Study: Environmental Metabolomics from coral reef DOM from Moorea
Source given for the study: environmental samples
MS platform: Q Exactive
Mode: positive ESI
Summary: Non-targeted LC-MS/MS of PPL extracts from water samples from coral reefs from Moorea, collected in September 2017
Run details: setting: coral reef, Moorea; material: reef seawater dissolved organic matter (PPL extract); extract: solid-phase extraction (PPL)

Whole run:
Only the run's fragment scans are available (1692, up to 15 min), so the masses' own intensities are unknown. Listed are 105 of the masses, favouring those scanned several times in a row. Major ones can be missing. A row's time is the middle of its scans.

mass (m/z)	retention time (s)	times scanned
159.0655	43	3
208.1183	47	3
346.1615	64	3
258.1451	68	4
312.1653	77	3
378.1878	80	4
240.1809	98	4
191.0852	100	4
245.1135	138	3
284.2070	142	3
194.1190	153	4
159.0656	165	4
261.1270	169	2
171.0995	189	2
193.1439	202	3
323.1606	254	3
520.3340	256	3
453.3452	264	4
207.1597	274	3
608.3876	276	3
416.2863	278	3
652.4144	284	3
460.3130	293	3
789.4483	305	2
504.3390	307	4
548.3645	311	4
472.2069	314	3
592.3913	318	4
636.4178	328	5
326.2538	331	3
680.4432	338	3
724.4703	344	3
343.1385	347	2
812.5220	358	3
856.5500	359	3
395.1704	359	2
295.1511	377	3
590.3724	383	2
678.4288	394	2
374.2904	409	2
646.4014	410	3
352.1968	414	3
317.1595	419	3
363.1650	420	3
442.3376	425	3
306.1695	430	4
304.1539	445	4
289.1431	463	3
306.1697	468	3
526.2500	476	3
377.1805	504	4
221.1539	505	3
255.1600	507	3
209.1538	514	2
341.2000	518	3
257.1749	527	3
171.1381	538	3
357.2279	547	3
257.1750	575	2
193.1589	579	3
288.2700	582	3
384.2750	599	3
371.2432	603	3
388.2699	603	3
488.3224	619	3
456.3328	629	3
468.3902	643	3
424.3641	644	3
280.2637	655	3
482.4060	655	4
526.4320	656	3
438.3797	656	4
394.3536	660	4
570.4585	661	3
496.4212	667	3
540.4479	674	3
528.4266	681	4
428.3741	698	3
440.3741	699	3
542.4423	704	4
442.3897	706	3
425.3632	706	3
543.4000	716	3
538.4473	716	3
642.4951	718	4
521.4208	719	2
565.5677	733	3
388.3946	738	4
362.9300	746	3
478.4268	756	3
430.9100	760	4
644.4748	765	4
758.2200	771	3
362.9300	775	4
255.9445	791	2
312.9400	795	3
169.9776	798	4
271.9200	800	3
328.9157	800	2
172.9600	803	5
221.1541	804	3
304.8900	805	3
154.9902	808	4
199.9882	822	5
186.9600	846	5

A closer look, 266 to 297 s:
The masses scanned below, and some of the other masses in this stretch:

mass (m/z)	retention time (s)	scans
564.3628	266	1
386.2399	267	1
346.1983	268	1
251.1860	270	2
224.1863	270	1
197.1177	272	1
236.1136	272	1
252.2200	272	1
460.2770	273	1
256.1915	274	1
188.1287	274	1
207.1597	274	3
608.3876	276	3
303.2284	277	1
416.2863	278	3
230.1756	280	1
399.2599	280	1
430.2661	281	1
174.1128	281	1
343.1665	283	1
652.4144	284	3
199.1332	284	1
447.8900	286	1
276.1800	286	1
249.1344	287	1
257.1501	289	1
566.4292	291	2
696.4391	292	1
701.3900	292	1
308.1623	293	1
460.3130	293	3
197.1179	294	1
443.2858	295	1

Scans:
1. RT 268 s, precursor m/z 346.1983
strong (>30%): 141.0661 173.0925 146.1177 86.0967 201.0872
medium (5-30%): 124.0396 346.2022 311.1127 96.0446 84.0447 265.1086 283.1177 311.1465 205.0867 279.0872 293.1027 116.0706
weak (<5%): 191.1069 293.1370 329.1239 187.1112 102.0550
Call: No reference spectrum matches. Formula candidates: C15H28N3O6+, score 0.12. Low-mass fragments fit 141.0661 C6H9N2O2+, 116.0706 C5H10NO2+, 86.0967 C5H12N+, 84.0447 C4H6NO+. Possible markers: 86.0967 (leucine or isoleucine immonium).

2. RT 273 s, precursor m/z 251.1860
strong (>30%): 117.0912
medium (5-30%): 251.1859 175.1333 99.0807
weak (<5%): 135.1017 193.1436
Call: C12H27O5+; most likely C12H26O5 as [M+H]+. No structure assigned. Confidence 1.00.
Peaks: 99.0807 C6H11O+ | 117.0912 C6H13O2+ | 135.1017 C6H15O3+ | 175.1333 C9H19O3+ | 251.1859 C12H27O5+ precursor
Ranked candidates for C12H26O5 [M+H]+: CC(O)COCC(C)OC(C)COCC(C)O 0.29 | Tetrapropylene glycol, CC(O)COC(C)COC(C)COC(C)CO 0.18 | CC(O)COC(C)COCC(C)OCC(C)O 0.17 | 1-[2-[2-(2-hydroxypropoxy)propoxy]propoxy]propan-2-ol, CC(O)COCC(C)OCC(C)OCC(C)O 0.09 | 3-[3-[3-(3-hydroxypropoxy)propoxy]propoxy]propan-1-ol, OCCCOCCCOCCCOCCCO 0.09 | none of these 0.18

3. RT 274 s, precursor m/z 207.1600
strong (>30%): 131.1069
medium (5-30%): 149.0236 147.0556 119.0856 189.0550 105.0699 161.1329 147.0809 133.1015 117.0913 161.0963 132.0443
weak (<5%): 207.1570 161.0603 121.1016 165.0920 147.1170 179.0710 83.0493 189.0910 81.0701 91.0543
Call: C10H23O4+; most likely C10H22O4 as [M+H]+. No structure assigned. Confidence 0.92.
Peaks: 105.0699 C8H9+ | 117.0913 C6H13O2+ | 119.0856 C9H11+ | 131.1069 C7H15O2+ | 207.1570 C10H23O4+ precursor

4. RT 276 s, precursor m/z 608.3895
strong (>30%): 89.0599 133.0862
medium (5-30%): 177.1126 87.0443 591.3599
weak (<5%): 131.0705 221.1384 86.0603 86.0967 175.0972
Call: Level 3: C26H54O14 | [M+NH4]+ | HO-PEG13-OH or isomer | OCCOCCOCCOCCOCCOCCOCCOCCOCCOCCOCCOCCOCCO.
Peaks: 87.0443 C4H7O2+ | 89.0599 C4H9O2+ | 133.0862 C6H13O3+ | 177.1126 C8H17O4+ | 221.1384 C10H21O5+

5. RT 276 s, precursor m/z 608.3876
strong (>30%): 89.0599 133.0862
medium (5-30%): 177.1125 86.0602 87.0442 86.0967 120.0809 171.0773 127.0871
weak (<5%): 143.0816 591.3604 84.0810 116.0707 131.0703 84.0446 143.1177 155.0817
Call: C26H54O14, seen as [M+NH4]+; assigned to HO-PEG13-OH, OCCOCCOCCOCCOCCOCCOCCOCCOCCOCCOCCOCCOCCO. Confidence 0.94.
Peaks: 87.0442 C4H7O2+ | 89.0599 C4H9O2+ (piece *CCOCCO) | 133.0862 C6H13O3+ (piece *CCOCCOCCO) | 177.1125 C8H17O4+ (piece *CCOCCOCCOCCO)
Ranked candidates for C26H54O14 [M+NH4]+: HO-PEG13-OH, OCCOCCOCCOCCOCCOCCOCCOCCOCCOCCOCCOCCOCCO 0.94 | none of these 0.06

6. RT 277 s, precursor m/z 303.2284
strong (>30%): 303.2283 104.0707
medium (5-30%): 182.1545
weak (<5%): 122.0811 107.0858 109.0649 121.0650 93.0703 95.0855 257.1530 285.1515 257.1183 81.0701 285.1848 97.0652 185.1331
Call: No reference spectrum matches. Formula candidates: C15H31N2O4+, score 0.87. If right, neutral C15H30N2O4, [M+H]+. Under C15H31N2O4+: fragments: 182.1545 C11H20NO+, 104.0707 C4H10NO2+.

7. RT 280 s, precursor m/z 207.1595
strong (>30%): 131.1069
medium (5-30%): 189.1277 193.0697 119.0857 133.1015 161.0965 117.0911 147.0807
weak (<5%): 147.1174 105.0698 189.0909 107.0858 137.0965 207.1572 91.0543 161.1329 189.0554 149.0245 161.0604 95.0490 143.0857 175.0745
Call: C10H23O4+; most likely C10H22O4 as [M+H]+. No structure assigned. Confidence 0.95.
Peaks: 117.0911 C6H13O2+ | 119.0857 C9H11+ | 131.1069 C7H15O2+ | 207.1572 C10H23O4+ precursor

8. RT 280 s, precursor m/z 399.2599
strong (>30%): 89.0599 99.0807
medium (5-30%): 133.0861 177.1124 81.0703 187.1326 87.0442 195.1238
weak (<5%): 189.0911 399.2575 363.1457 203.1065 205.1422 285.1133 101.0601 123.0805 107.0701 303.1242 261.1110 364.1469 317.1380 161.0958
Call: C18H39O9+; most likely C18H38O9 as [M+H]+. No structure assigned. Confidence 0.91.
Peaks: 81.0703 C6H9+ | 87.0442 C4H7O2+ | 89.0599 C4H9O2+ | 99.0807 C6H11O+ | 133.0861 C6H13O3+ | 177.1124 C8H17O4+ | 187.1326 C10H19O3+ | 195.1238 C8H19O5+ | 399.2575 C18H39O9+ precursor

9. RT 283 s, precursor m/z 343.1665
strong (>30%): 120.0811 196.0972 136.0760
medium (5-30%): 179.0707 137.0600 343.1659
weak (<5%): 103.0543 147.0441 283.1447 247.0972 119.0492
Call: C19H23N2O4+; most likely C19H22N2O4 as [M+H]+. No structure assigned. Confidence 0.97.
Peaks: 120.0811 C8H10N+ | 136.0760 C8H10NO+ | 137.0600 C8H9O2+ | 179.0707 C10H11O3+ | 196.0972 C10H14NO3+ | 343.1659 C19H23N2O4+ precursor
Ranked candidates for C19H22N2O4 [M+H]+: COC(=O)C(Cc1ccc(O)cc1)NC(=O)C(N)Cc1ccccc1 (in silico) 0.19 | none of these 0.81

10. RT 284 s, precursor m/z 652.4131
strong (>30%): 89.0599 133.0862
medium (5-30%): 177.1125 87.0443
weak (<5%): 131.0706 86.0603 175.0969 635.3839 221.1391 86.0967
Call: [M+NH4]+ of C28H58O15. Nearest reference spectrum HO-PEG14-OH, OCCOCCOCCOCCOCCOCCOCCOCCOCCOCCOCCOCCOCCOCCO; the fit is partial, so an isomer is as likely.
Peaks: 87.0443 C4H7O2+ | 89.0599 C4H9O2+ | 131.0706 C6H11O3+ | 133.0862 C6H13O3+ | 175.0969 C8H15O4+ | 177.1125 C8H17O4+ | 221.1391 C10H21O5+

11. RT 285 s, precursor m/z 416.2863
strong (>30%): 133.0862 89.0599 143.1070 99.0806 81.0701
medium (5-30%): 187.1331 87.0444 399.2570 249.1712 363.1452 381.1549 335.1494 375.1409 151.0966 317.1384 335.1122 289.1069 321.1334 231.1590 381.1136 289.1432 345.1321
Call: Appears at about the same time as scan 8, and together they fit one molecule, C18H38O9, as [M+H]+ there and [M+NH4]+ here. That would make the ion C18H42NO9+.
Peaks: 81.0701 C6H9+ | 87.0444 C4H7O2+ | 89.0599 C4H9O2+ | 99.0806 C6H11O+ | 133.0862 C6H13O3+ | 143.1070 C8H15O2+ | 151.0966 C6H15O4+ | 187.1331 C10H19O3+ | 399.2570 C18H39O9+

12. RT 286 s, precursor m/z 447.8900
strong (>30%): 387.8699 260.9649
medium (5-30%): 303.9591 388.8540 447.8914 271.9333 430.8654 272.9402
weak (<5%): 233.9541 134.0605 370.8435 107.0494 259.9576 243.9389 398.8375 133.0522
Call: Reads as inorganic or metal-containing ion. Confidence 0.80.

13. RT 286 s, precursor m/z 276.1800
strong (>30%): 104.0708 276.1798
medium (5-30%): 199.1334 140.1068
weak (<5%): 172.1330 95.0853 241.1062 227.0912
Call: Tentative composition C13H26NO5+. A better scan would help confirm this. Confidence 0.60.
Peaks: 95.0853 C7H11+ | 104.0708 C4H10NO2+ | 140.1068 C8H14NO+ | 172.1330 C9H18NO2+ | 199.1334 C11H19O3+ | 276.1798 C13H26NO5+ precursor

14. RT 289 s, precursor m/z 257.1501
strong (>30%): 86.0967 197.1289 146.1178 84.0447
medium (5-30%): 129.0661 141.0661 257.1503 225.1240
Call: C12H21N2O4+; most likely C12H20N2O4 as [M+H]+. No structure assigned. Confidence 0.72. Likely class: Carboxylic acids and derivatives.
Peaks: 84.0447 C4H6NO+ | 86.0967 C5H12N+ | 129.0661 C5H9N2O2+ | 141.0661 C6H9N2O2+ | 146.1178 C7H16NO2+ | 197.1289 C10H17N2O2+ | 225.1240 C11H17N2O3+ | 257.1503 C12H21N2O4+ precursor
Ranked candidates for C12H20N2O4 [M+H]+: Pyroglutamylleucine methyl ester, COC(=O)C(CC(C)C)NC(=O)C1CCC(=O)N1 0.18 | none of these 0.82

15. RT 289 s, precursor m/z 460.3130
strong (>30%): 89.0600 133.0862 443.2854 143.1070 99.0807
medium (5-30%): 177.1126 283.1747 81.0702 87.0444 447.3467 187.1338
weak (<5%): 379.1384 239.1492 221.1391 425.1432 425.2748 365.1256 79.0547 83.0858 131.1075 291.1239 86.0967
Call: C20H46NO10+; most likely C20H42O10 as [M+NH4]+. No structure assigned. Confidence 0.98.
Peaks: 81.0702 C6H9+ | 87.0444 C4H7O2+ | 89.0600 C4H9O2+ | 99.0807 C6H11O+ | 133.0862 C6H13O3+ | 143.1070 C8H15O2+ | 177.1126 C8H17O4+ | 187.1338 C10H19O3+ | 283.1747 C12H27O7+ | 443.2854 C20H43O10+

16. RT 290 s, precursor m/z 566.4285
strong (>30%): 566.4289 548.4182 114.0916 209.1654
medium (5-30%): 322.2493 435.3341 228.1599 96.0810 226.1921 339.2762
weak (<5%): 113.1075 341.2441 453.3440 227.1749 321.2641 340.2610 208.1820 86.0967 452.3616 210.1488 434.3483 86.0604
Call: [M+H]+ of C30H55N5O5; best candidate, uncertain: O=C1CCCCCNC(=O)CCCCCNC(=O)CCCCCNC(=O)CCCCCNC(=O)CCCCCN1. Confidence 0.58.
Peaks: 86.0967 C5H12N+ | 96.0810 C6H10N+ | 113.1075 C6H13N2+ | 114.0916 C6H12NO+ | 208.1820 C12H22N3+ | 209.1654 C12H21N2O+ | 226.1921 C12H24N3O+ | 227.1749 C12H23N2O2+ | 228.1599 C12H22NO3+ | 322.2493 C18H32N3O2+ | 339.2762 C18H35N4O2+ | 340.2610 C18H34N3O3+ | 341.2441 C18H33N2O4+ | 435.3341 C24H43N4O3+ | 453.3440 C24H45N4O4+ | 548.4182 C30H54N5O4+ | 566.4289 C30H56N5O5+ precursor
Ranked candidates for C30H55N5O5 [M+H]+: O=C1CCCCCNC(=O)CCCCCNC(=O)CCCCCNC(=O)CCCCCNC(=O)CCCCCN1 0.58 | none of these 0.42

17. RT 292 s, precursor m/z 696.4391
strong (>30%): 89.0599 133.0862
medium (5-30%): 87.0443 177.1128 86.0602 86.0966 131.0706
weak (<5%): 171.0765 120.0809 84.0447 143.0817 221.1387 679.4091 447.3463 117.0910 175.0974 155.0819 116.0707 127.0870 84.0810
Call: Likely HO-PEG15-OH, OCCOCCOCCOCCOCCOCCOCCOCCOCCOCCOCCOCCOCCOCCOCCO (C30H62O16, [M+NH4]+). Confidence 0.87. Likely class: Organooxygen compounds.
Peaks: 87.0443 C4H7O2+ | 89.0599 C4H9O2+ (piece *CCOCCO) | 131.0706 C6H11O3+ | 133.0862 C6H13O3+ (piece *CCOCCOCCO) | 177.1128 C8H17O4+ (piece *CCOCCOCCOCCO)
Ranked candidates for C30H62O16 [M+NH4]+: HO-PEG15-OH, OCCOCCOCCOCCOCCOCCOCCOCCOCCOCCOCCOCCOCCOCCOCCO 0.87 | none of these 0.13

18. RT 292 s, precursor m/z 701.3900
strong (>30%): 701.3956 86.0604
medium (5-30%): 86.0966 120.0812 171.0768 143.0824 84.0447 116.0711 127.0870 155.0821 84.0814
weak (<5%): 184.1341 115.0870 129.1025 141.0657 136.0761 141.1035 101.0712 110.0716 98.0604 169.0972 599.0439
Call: Comes out with scan 17, and the two masses fit one molecule, C30H62O16, as [M+NH4]+ there and [M+Na]+ here. From this scan alone: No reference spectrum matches. Formula candidates: C38H52F3N4O5+, score 0.23. Low-mass fragments fit 141.1035 C7H13N2O+, 141.0657 C6H9N2O2+, 120.0812 C8H10N+, 116.0711 C5H10NO2+, 115.0870 C5H11N2O+, 101.0712 C4H9N2O+, 86.0966 C5H12N+, 86.0604 C4H8NO+, 84.0814 C5H10N+, 84.0447 C4H6NO+. Possible markers: 120.0812 (phenylalanine immonium), 86.0966 (leucine or isoleucine immonium), 84.0814 (lysine or pipecolate immonium).

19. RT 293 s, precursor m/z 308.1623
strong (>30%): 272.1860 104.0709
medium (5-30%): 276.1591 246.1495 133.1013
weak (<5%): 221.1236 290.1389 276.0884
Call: Tentative composition C18H23NNaO2+. Another ion of the same compound would help confirm this. Some main peaks are unassigned, so the spectrum may be mixed.

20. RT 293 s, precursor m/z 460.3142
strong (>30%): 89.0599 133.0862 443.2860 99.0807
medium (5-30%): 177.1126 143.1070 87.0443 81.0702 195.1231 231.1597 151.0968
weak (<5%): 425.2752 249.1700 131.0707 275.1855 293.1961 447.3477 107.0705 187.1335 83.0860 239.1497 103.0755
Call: C20H46NO10+; most likely C20H42O10 as [M+NH4]+. No structure assigned. Confidence 1.00.
Peaks: 81.0702 C6H9+ | 87.0443 C4H7O2+ | 89.0599 C4H9O2+ | 99.0807 C6H11O+ | 131.0707 C6H11O3+ | 133.0862 C6H13O3+ | 143.1070 C8H15O2+ | 151.0968 C6H15O4+ | 177.1126 C8H17O4+ | 195.1231 C8H19O5+ | 231.1597 C12H23O4+ | 249.1700 C12H25O5+ | 425.2752 C20H41O9+ | 443.2860 C20H43O10+

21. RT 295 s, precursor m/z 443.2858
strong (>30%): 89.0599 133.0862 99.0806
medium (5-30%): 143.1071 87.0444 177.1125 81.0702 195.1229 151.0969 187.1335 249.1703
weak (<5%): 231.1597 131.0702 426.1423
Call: Appears at about the same time as scan 15, and together they fit one molecule, C20H42O10, as [M+NH4]+ there and [M+H]+ here. That would make the ion C20H43O10+.
Peaks: 81.0702 C6H9+ | 87.0444 C4H7O2+ | 89.0599 C4H9O2+ | 99.0806 C6H11O+ | 133.0862 C6H13O3+ | 143.1071 C8H15O2+ | 151.0969 C6H15O4+ | 177.1125 C8H17O4+ | 187.1335 C10H19O3+ | 195.1229 C8H19O5+ | 231.1597 C12H23O4+ | 249.1703 C12H25O5+
Ranked candidates for C20H42O10 [M+H]+: CCC(CO)(COCCOCCOCCO)COCCOCCOCCOCCO (in silico) 0.08 | CCC(COCCOCCO)(COCCOCCO)COCCOCCOCCO 0.07 | CCC(O)COCCOCCOCCOCCOCCOCCOCCOCCO 0.04 | OCCOCCOCCOCCOCCCCC(O)COCCOCCOCCO (in silico) 0.03 | none of these 0.78

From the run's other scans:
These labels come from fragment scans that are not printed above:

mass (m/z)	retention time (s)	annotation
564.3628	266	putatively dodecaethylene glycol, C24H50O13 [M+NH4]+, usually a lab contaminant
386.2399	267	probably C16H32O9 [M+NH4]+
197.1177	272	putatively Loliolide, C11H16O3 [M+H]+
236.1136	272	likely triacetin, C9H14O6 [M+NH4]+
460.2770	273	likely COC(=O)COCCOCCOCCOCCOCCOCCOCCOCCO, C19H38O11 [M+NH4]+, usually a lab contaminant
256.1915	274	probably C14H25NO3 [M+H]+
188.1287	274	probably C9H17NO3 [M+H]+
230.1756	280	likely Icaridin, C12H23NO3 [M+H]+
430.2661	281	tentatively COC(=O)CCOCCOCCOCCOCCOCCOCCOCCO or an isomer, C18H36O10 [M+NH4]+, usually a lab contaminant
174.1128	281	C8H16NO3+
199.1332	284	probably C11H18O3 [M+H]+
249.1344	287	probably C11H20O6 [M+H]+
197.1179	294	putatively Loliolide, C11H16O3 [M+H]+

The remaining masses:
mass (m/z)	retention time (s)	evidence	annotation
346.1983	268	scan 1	unknown
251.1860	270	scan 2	probably C12H26O5 [M+H]+
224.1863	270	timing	probably [M+NH4]+ of the molecule that gives 207.1597 (C10H22O4)
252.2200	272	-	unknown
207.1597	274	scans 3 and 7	probably C10H22O4 [M+H]+
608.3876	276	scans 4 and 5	HO-PEG13-OH, C26H54O14 [M+NH4]+, usually a lab contaminant
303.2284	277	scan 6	unknown
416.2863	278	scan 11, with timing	probably [M+NH4]+ of the molecule that gives 399.2599 (C18H38O9), in a PEG-type series, so probably a contaminant
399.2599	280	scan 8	probably C18H38O9 [M+H]+, in a PEG-type series, so probably a contaminant
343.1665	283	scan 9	probably C19H22N2O4 [M+H]+
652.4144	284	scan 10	tentatively HO-PEG14-OH or an isomer, C28H58O15 [M+NH4]+, usually a lab contaminant
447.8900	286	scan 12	probably an inorganic or metal-containing ion
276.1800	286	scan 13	tentatively C13H26NO5+
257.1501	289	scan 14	probably C12H20N2O4 [M+H]+
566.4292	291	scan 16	tentatively O=C1CCCCCNC(=O)CCCCCNC(=O)CCCCCNC(=O)CCCCCNC(=O)CCCCCN1, C30H55N5O5 [M+H]+, usually a lab contaminant
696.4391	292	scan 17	likely HO-PEG15-OH, C30H62O16 [M+NH4]+, usually a lab contaminant
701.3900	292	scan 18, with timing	probably [M+Na]+ of the molecule that gives 696.4391 (likely HO-PEG15-OH), usually a lab contaminant
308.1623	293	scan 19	tentatively C18H23NNaO2+ (the spectrum may be mixed)
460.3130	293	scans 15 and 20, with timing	probably [M+NH4]+ of the molecule that gives 443.2858 (C20H42O10), in a PEG-type series, so probably a contaminant
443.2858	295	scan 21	probably C20H42O10 [M+H]+, in a PEG-type series, so probably a contaminant

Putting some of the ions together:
- At 274 s, 2 masses probably come from one molecule, C10H22O4: 207.1597 [M+H]+ and 224.1863 [M+NH4]+.
- At 280 s, 2 masses probably come from one molecule, C18H38O9, in a PEG-type series, so probably a contaminant: 399.2599 [M+H]+ and 416.2863 [M+NH4]+.
- At 292 s, 2 masses probably come from one molecule, likely HO-PEG15-OH (C30H62O16), usually a lab contaminant: 696.4391 [M+NH4]+ and 701.3900 [M+Na]+.
- At 295 s, 2 masses probably come from one molecule, C20H42O10, in a PEG-type series, so probably a contaminant: 443.2858 [M+H]+ and 460.3130 [M+NH4]+.